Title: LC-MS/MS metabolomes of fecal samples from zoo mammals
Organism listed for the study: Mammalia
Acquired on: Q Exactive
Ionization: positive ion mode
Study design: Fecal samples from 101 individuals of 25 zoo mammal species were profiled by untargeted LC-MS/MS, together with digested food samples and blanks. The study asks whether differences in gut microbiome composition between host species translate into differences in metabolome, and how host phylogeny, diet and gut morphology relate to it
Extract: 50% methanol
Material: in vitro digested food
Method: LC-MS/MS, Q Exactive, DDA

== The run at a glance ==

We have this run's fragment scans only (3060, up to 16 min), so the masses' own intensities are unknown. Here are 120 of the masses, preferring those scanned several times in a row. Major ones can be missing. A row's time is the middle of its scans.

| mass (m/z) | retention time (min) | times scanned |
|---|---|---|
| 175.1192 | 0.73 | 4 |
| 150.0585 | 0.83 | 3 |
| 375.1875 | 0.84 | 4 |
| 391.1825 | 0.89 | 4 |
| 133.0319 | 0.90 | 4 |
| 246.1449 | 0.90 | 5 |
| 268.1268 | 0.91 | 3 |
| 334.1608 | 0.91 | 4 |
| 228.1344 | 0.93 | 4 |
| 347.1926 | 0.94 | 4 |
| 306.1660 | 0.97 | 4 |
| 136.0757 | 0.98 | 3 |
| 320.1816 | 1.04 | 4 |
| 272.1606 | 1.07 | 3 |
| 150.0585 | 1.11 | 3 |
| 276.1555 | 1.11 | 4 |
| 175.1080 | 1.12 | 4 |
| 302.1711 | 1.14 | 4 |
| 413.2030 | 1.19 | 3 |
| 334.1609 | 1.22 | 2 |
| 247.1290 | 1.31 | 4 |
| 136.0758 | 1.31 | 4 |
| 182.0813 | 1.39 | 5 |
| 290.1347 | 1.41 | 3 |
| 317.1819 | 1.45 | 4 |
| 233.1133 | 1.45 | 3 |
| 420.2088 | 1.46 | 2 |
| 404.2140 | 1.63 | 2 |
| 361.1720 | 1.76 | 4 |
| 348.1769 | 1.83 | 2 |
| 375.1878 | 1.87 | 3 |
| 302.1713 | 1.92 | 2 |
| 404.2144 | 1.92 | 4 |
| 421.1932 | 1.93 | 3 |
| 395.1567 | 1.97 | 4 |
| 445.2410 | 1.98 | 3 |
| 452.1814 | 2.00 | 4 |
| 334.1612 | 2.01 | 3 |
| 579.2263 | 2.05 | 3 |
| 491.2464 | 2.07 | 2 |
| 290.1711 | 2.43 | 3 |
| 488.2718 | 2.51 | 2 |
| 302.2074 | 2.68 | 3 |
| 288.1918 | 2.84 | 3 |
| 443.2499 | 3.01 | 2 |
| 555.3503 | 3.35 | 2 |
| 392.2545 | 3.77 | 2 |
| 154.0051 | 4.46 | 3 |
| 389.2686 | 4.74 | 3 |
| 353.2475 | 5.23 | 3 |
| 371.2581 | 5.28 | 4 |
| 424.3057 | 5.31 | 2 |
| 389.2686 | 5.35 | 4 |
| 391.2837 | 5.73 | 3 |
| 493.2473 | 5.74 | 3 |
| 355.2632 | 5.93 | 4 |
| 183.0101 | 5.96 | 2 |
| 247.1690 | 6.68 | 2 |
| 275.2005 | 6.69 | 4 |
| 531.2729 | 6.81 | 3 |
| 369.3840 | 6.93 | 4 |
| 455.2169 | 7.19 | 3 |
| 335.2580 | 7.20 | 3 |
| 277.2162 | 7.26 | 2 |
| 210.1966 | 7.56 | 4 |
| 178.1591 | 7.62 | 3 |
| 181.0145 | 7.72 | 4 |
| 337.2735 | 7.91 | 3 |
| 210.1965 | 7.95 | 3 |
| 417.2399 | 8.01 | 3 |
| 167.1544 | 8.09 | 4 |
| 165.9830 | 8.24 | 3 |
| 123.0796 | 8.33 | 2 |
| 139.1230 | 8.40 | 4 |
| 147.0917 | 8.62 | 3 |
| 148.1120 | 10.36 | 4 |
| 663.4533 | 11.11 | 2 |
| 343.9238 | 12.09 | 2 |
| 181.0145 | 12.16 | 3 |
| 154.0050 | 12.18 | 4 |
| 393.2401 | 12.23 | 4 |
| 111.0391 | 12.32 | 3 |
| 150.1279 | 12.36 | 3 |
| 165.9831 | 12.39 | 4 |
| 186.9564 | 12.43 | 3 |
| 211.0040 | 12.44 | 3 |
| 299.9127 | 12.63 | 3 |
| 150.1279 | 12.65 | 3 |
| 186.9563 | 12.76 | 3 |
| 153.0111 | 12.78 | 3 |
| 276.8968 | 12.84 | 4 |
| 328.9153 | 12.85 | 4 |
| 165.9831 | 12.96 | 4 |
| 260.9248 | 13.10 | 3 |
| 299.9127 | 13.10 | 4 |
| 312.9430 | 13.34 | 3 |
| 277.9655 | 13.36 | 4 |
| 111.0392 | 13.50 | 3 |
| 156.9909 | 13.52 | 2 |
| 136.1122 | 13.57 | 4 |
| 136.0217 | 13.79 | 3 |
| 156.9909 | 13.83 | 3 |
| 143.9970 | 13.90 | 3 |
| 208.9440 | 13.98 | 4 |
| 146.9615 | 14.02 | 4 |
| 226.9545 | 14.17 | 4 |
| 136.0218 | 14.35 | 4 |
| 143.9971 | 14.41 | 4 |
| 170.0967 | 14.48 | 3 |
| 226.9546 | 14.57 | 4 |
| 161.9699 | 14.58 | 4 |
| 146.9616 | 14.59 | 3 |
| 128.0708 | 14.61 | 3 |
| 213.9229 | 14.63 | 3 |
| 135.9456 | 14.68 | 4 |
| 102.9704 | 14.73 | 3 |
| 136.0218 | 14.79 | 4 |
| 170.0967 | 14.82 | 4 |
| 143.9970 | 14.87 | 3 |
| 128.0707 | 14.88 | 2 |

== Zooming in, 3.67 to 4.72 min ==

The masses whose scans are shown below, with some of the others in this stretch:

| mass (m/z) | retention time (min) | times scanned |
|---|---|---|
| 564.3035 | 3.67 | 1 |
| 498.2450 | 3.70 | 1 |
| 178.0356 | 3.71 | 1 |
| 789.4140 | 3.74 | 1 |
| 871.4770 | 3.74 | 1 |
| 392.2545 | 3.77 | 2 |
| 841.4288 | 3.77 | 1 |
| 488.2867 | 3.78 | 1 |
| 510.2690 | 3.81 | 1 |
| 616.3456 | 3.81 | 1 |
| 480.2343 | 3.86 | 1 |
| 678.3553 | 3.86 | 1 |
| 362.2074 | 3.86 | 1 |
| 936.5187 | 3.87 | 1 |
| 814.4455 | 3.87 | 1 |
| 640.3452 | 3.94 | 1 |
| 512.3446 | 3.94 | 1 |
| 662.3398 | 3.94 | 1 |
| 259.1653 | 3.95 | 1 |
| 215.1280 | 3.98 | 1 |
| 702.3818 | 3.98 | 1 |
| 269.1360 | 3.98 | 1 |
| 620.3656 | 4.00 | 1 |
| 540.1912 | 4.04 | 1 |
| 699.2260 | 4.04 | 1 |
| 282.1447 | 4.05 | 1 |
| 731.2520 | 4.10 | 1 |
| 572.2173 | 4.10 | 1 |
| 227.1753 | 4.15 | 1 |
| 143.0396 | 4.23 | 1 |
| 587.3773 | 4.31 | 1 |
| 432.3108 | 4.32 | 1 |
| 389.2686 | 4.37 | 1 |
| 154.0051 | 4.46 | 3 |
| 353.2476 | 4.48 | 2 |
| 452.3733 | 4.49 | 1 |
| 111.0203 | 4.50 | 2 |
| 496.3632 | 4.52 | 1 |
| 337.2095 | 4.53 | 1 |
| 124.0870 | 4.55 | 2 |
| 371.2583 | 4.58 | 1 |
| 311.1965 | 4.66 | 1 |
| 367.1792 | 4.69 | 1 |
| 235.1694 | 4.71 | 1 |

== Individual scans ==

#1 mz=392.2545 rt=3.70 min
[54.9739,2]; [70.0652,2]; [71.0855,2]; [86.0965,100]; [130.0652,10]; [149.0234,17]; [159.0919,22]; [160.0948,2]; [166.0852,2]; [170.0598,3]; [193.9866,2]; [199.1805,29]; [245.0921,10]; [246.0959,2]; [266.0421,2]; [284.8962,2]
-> [M+H]+ of C21H33N3O4; a weak lead is Leu-Leu-Phe, CC(C)CC(N)C(=O)NC(CC(C)C)C(=O)NC(Cc1ccccc1)C(=O)O or something close to it. Confidence 0.51.
Assigned peaks: m/z 199.1805 C11H23N2O+; m/z 159.0919 C10H11N2+; m/z 149.0234 C8H5O3+; m/z 130.0652 C9H8N+; m/z 86.0965 C5H12N+
Ranked candidates for C21H33N3O4 [M+H]+: Leu-Leu-Phe, CC(C)CC(N)C(=O)NC(CC(C)C)C(=O)NC(Cc1ccccc1)C(=O)O 10%; Leu-Ile-Phe, CCC(C)C(NC(=O)C(N)CC(C)C)C(=O)NC(Cc1ccccc1)C(=O)O 4%; none of these 86%

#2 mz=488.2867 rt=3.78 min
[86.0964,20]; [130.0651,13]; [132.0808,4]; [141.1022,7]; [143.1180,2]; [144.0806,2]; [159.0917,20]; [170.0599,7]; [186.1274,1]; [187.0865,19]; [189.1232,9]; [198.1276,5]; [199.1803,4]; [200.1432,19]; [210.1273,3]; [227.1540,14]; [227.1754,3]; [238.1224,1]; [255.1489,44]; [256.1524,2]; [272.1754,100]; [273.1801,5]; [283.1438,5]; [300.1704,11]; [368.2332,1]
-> C25H38N5O5+; most likely C25H37N5O5 as [M+H]+. No structure assigned. Confidence 1.00.
Assigned peaks: m/z 300.1704 C17H22N3O2+; m/z 283.1438 C17H19N2O2+; m/z 272.1754 C16H22N3O+; m/z 255.1489 C16H19N2O+; m/z 227.1540 C15H19N2+; m/z 200.1432 C14H18N+; m/z 199.1803 C11H23N2O+; m/z 198.1276 C14H16N+; m/z 189.1232 C8H17N2O3+; m/z 187.0865 C11H11N2O+; m/z 170.0599 C11H8NO+; m/z 159.0917 C10H11N2+; m/z 141.1022 C7H13N2O+; m/z 130.0651 C9H8N+; m/z 86.0964 C5H12N+
Ranked candidates for C25H37N5O5 [M+H]+: CC(C)CC(NC(=O)C(N)Cc1c[nH]c2ccccc12)C(=O)NC(CC(C)C)C(=O)NCC(=O)O (in silico) 6%; CCC(C)C(NC(=O)C(N)Cc1c[nH]c2ccccc12)C(=O)NC(CC(C)C)C(=O)NCC(=O)O (in silico) 5%; none of these 89%

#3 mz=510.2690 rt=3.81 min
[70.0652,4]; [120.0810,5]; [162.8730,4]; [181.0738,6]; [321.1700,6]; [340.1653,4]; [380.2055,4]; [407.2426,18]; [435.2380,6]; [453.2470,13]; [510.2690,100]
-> Appears at about the same time as scan 2, and together they fit one molecule, C25H37N5O5, as [M+H]+ there and [M+Na]+ here. The ion is then C25H37N5NaO5+.
Assigned peaks: m/z 510.2690 C25H37N5NaO5+ (precursor); m/z 453.2470 C23H34N4NaO4+; m/z 407.2426 C22H32N4NaO2+; m/z 380.2055 C19H27N5NaO2+; m/z 340.1653 C19H22N3O3+; m/z 181.0738 C10H10N2Na+; m/z 120.0810 C8H10N+; m/z 70.0652 C4H8N+

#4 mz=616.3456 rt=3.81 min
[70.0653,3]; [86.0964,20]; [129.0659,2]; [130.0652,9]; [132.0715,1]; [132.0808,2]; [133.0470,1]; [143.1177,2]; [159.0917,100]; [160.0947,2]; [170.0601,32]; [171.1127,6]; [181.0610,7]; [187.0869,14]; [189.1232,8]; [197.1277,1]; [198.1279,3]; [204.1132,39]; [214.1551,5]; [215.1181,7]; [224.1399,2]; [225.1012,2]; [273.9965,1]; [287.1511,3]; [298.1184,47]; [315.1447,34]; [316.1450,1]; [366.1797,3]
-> The ion is C30H46N7O7+. Confidence 0.99. Likely class: Polypeptides.
Assigned peaks: m/z 298.1184 C16H16N3O3+; m/z 215.1181 C13H15N2O+; m/z 214.1551 C10H20N3O2+; m/z 204.1132 C11H14N3O+; m/z 189.1232 C8H17N2O3+; m/z 187.0869 C11H11N2O+; m/z 181.0610 C8H9N2O3+; m/z 171.1127 C8H15N2O2+; m/z 170.0601 C11H8NO+; m/z 159.0917 C10H11N2+; m/z 130.0652 C9H8N+; m/z 86.0964 C5H12N+

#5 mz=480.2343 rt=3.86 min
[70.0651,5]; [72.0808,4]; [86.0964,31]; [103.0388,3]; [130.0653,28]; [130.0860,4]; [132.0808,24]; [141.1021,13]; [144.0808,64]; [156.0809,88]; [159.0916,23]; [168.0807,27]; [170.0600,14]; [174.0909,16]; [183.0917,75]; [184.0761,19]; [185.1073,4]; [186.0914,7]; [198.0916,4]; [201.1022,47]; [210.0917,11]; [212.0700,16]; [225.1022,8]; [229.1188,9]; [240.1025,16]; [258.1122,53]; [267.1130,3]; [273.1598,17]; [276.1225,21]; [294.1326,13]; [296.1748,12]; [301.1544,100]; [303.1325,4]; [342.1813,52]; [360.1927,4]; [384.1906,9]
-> C23H34N3O8+; most likely C23H33N3O8 as [M+H]+. No structure assigned. Confidence 0.96. Likely class: Carboxylic acids and derivatives.
Assigned peaks: m/z 384.1906 C21H26N3O4+; m/z 342.1813 C19H24N3O3+; m/z 301.1544 C17H21N2O3+; m/z 296.1748 C18H22N3O+; m/z 276.1225 C15H18NO4+; m/z 273.1598 C16H21N2O2+; m/z 258.1122 C15H16NO3+; m/z 240.1025 C15H14NO2+; m/z 229.1188 C10H17N2O4+; m/z 225.1022 C14H13N2O+; m/z 212.0700 C13H10NO2+; m/z 210.0917 C14H12NO+; m/z 201.1022 C12H13N2O+; m/z 198.0916 C13H12NO+; m/z 186.0914 C12H12NO+; m/z 184.0761 C12H10NO+; m/z 183.0917 C12H11N2+; m/z 174.0909 C11H12NO+; m/z 170.0600 C11H8NO+; m/z 168.0807 C12H10N+; m/z 159.0916 C10H11N2+; m/z 156.0809 C11H10N+; m/z 144.0808 C10H10N+; m/z 141.1021 C7H13N2O+; m/z 132.0808 C9H10N+; m/z 130.0653 C9H8N+; m/z 86.0964 C5H12N+; m/z 70.0651 C4H8N+

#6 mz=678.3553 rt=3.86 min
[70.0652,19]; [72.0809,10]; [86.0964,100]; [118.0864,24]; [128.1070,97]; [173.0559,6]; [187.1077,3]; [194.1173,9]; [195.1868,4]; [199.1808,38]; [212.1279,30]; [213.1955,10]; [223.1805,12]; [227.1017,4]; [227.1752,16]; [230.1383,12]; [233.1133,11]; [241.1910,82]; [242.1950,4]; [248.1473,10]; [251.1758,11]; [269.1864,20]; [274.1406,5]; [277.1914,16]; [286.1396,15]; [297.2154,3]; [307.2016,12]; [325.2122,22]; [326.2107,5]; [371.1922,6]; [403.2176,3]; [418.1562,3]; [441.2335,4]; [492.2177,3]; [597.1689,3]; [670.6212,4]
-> C29H52N5O13+; most likely C29H51N5O13 as [M+H]+. No structure assigned. Confidence 0.98.
Assigned peaks: m/z 326.2107 C21H28NO2+; m/z 325.2122 C17H29N2O4+; m/z 307.2016 C17H27N2O3+; m/z 286.1396 C12H20N3O5+; m/z 277.1914 C16H25N2O2+; m/z 274.1406 C11H20N3O5+; m/z 269.1864 C14H25N2O3+; m/z 251.1758 C14H23N2O2+; m/z 241.1910 C13H25N2O2+; m/z 233.1133 C9H17N2O5+; m/z 230.1383 C11H20NO4+; m/z 227.1752 C12H23N2O2+; m/z 227.1017 C10H15N2O4+; m/z 223.1805 C13H23N2O+; m/z 213.1955 C12H25N2O+; m/z 212.1279 C11H18NO3+; m/z 199.1808 C11H23N2O+; m/z 194.1173 C11H16NO2+; m/z 173.0559 C6H9N2O4+; m/z 128.1070 C7H14NO+; m/z 118.0864 C5H12NO2+; m/z 86.0964 C5H12N+; m/z 72.0809 C4H10N+; m/z 70.0652 C4H8N+

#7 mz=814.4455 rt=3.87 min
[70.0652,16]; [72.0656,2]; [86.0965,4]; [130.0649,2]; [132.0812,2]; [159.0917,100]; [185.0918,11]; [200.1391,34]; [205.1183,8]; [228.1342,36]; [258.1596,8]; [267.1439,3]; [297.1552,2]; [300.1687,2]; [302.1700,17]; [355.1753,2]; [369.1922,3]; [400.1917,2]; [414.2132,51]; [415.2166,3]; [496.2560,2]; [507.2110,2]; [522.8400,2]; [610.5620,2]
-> The ion is C39H60N9O10+. Confidence 0.97. Likely class: Polypeptides.
Assigned peaks: m/z 302.1700 C11H22N6O4+•; m/z 258.1596 C15H20N3O+; m/z 228.1342 C10H18N3O3+; m/z 205.1183 C8H17N2O4+; m/z 200.1391 C9H18N3O2+; m/z 185.0918 C8H13N2O3+; m/z 159.0917 C10H11N2+; m/z 70.0652 C4H8N+

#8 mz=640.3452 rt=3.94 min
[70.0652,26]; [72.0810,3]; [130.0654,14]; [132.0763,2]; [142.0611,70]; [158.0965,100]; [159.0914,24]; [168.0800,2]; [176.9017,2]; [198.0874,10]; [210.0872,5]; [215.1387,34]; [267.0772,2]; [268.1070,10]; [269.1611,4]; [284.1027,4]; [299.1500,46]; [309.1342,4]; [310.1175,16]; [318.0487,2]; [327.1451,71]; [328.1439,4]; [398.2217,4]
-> Low-mass fragments fit 159.0914 C10H11N2+, 158.0965 C11H12N+, 142.0611 C5H8N3O2+, 130.0654 C9H8N+, 70.0652 C4H8N+. Possible markers: 159.0914 (tryptophan immonium), 70.0652 (proline immonium). No confident formula. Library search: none.

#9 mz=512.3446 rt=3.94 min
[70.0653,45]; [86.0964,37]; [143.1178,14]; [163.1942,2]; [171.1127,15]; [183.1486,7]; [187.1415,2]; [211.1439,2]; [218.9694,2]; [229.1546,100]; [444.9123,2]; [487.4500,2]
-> The ion is C25H46N5O6+. Confidence 0.99.
Assigned peaks: m/z 229.1546 C11H21N2O3+; m/z 183.1486 C10H19N2O+; m/z 171.1127 C8H15N2O2+; m/z 143.1178 C7H15N2O+; m/z 86.0964 C5H12N+; m/z 70.0653 C4H8N+

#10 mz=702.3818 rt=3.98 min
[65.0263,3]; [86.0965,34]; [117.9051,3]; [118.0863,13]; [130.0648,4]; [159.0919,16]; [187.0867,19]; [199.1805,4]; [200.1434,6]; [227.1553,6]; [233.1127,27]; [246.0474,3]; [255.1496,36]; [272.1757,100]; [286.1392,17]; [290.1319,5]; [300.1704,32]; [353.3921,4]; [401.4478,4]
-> C34H52N7O9+; most likely C34H51N7O9 as [M+H]+. No structure assigned. Confidence 0.97. Likely class: Polypeptides.
Assigned peaks: m/z 300.1704 C17H22N3O2+; m/z 286.1392 C12H20N3O5+; m/z 272.1757 C16H22N3O+; m/z 255.1496 C16H19N2O+; m/z 233.1127 C9H17N2O5+; m/z 227.1553 C15H19N2+; m/z 200.1434 C14H18N+; m/z 187.0867 C11H11N2O+; m/z 159.0919 C10H11N2+; m/z 118.0863 C5H12NO2+; m/z 86.0965 C5H12N+

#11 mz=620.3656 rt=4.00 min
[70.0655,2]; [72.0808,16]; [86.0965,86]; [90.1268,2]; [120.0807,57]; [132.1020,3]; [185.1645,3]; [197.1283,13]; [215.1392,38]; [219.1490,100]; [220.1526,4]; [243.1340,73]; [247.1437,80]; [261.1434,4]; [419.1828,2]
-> The ion is C31H50N5O8+. Confidence 1.00.
Assigned peaks: m/z 247.1437 C14H19N2O2+; m/z 243.1340 C11H19N2O4+; m/z 219.1490 C13H19N2O+; m/z 215.1392 C10H19N2O3+; m/z 197.1283 C10H17N2O2+; m/z 120.0807 C8H10N+; m/z 86.0965 C5H12N+; m/z 72.0808 C4H10N+

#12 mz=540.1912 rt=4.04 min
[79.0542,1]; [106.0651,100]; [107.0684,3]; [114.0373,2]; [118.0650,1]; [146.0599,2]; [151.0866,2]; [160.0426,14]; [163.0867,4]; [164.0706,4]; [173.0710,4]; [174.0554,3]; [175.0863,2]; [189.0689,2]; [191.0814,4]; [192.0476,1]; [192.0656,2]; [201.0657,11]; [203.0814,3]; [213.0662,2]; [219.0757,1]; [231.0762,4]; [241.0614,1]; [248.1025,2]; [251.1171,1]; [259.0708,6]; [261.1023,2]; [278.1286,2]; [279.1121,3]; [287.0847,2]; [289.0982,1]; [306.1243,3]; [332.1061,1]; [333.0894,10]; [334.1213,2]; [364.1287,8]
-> C26H30N5O6S+; most likely C26H29N5O6S as [M+H]+. No structure assigned. Confidence 0.97. Likely class: Peptidomimetics.
Assigned peaks: m/z 333.0894 C16H17N2O4S+; m/z 191.0814 C10H11N2O2+; m/z 160.0426 C6H10NO2S+; m/z 106.0651 C7H8N+

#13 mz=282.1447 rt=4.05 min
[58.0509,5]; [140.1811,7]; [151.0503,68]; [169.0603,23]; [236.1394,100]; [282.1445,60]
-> C13H20N3O4+; most likely C13H19N3O4 as [M+H]+. No structure assigned. Confidence 0.86. Likely class: Carboxylic acids and derivatives.
Assigned peaks: m/z 282.1445 C13H20N3O4+ (precursor); m/z 236.1394 C12H18N3O2+; m/z 169.0603 C7H9N2O3+; m/z 151.0503 C7H7N2O2+

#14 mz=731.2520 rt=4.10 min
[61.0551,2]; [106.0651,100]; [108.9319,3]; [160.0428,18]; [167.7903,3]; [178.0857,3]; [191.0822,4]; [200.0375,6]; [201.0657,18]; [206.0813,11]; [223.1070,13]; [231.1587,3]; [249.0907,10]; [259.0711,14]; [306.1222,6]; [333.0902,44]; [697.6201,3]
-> The ion is C33H43N6O9S2+. Confidence 0.92. Likely class: Carboxylic acids and derivatives.
Assigned peaks: m/z 223.1070 C11H15N2O3+; m/z 206.0813 C11H12NO3+; m/z 200.0375 C8H10NO3S+; m/z 191.0822 C10H11N2O2+; m/z 160.0428 C6H10NO2S+; m/z 106.0651 C7H8N+

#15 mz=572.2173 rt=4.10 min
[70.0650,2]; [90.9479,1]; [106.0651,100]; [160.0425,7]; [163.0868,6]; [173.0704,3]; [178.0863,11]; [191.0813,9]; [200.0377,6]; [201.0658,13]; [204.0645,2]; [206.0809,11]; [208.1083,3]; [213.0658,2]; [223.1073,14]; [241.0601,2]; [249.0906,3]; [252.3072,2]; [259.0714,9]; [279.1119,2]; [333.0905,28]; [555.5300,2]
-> C27H34N5O7S+; most likely C27H33N5O7S as [M+H]+. No structure assigned. Confidence 0.96.
Assigned peaks: m/z 223.1073 C11H15N2O3+; m/z 206.0809 C11H12NO3+; m/z 200.0377 C8H10NO3S+; m/z 191.0813 C10H11N2O2+; m/z 178.0863 C10H12NO2+; m/z 163.0868 C9H11N2O+; m/z 160.0425 C6H10NO2S+; m/z 106.0651 C7H8N+

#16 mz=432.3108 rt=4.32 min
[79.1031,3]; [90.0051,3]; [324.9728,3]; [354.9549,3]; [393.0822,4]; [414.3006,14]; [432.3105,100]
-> The ion is C26H42NO4+.

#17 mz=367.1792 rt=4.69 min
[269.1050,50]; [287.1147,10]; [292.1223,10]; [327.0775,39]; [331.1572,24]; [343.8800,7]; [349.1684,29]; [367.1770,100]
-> Losses from the precursor: H2O to 349.1684, 2 H2O to 331.1572. No confident formula. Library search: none.

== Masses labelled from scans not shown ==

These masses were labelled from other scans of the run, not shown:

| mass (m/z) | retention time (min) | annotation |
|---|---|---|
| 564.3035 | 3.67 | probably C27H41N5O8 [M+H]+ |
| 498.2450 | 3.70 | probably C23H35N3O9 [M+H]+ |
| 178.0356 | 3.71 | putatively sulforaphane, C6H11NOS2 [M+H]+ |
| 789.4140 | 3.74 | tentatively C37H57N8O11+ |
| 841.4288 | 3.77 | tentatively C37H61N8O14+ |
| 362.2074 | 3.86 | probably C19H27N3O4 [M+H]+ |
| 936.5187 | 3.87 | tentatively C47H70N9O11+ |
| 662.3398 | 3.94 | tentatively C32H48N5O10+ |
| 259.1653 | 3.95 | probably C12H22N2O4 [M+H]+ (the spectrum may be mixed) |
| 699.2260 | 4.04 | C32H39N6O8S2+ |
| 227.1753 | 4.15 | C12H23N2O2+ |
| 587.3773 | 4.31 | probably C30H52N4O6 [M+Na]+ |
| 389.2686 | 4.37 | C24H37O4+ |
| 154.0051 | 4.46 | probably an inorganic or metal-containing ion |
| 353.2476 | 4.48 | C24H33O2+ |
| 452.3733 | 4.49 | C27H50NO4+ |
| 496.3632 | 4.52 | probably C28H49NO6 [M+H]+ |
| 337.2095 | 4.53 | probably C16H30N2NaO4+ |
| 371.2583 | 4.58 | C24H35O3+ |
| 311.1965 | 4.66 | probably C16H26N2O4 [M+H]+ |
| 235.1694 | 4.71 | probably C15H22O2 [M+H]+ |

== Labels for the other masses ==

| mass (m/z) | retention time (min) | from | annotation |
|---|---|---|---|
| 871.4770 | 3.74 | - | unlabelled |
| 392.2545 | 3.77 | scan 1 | tentatively Leu-Leu-Phe or an isomer, C21H33N3O4 [M+H]+ |
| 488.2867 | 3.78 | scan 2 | probably C25H37N5O5 [M+H]+ |
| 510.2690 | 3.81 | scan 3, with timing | probably [M+Na]+ of the molecule that gives 488.2867 (C25H37N5O5) |
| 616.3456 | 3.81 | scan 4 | C30H46N7O7+ |
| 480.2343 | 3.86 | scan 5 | probably C23H33N3O8 [M+H]+ |
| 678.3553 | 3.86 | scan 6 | probably C29H51N5O13 [M+H]+ |
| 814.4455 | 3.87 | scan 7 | C39H60N9O10+ |
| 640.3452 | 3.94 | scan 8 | unlabelled |
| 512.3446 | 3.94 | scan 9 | C25H46N5O6+ |
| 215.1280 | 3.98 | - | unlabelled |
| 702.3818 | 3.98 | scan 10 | probably C34H51N7O9 [M+H]+ |
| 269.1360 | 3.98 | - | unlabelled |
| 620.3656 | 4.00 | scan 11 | C31H50N5O8+ |
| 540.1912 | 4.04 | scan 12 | probably C26H29N5O6S [M+H]+ |
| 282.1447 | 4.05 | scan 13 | probably C13H19N3O4 [M+H]+ |
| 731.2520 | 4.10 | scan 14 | C33H43N6O9S2+ |
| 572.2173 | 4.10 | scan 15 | probably C27H33N5O7S [M+H]+ |
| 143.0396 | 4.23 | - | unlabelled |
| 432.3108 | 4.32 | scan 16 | probably C26H42NO4+ |
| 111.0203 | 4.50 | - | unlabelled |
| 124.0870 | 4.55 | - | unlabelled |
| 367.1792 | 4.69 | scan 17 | unlabelled |

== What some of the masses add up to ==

- At 3.78 min, 2 masses probably come from one molecule, C25H37N5O5: 488.2867 [M+H]+ and 510.2690 [M+Na]+.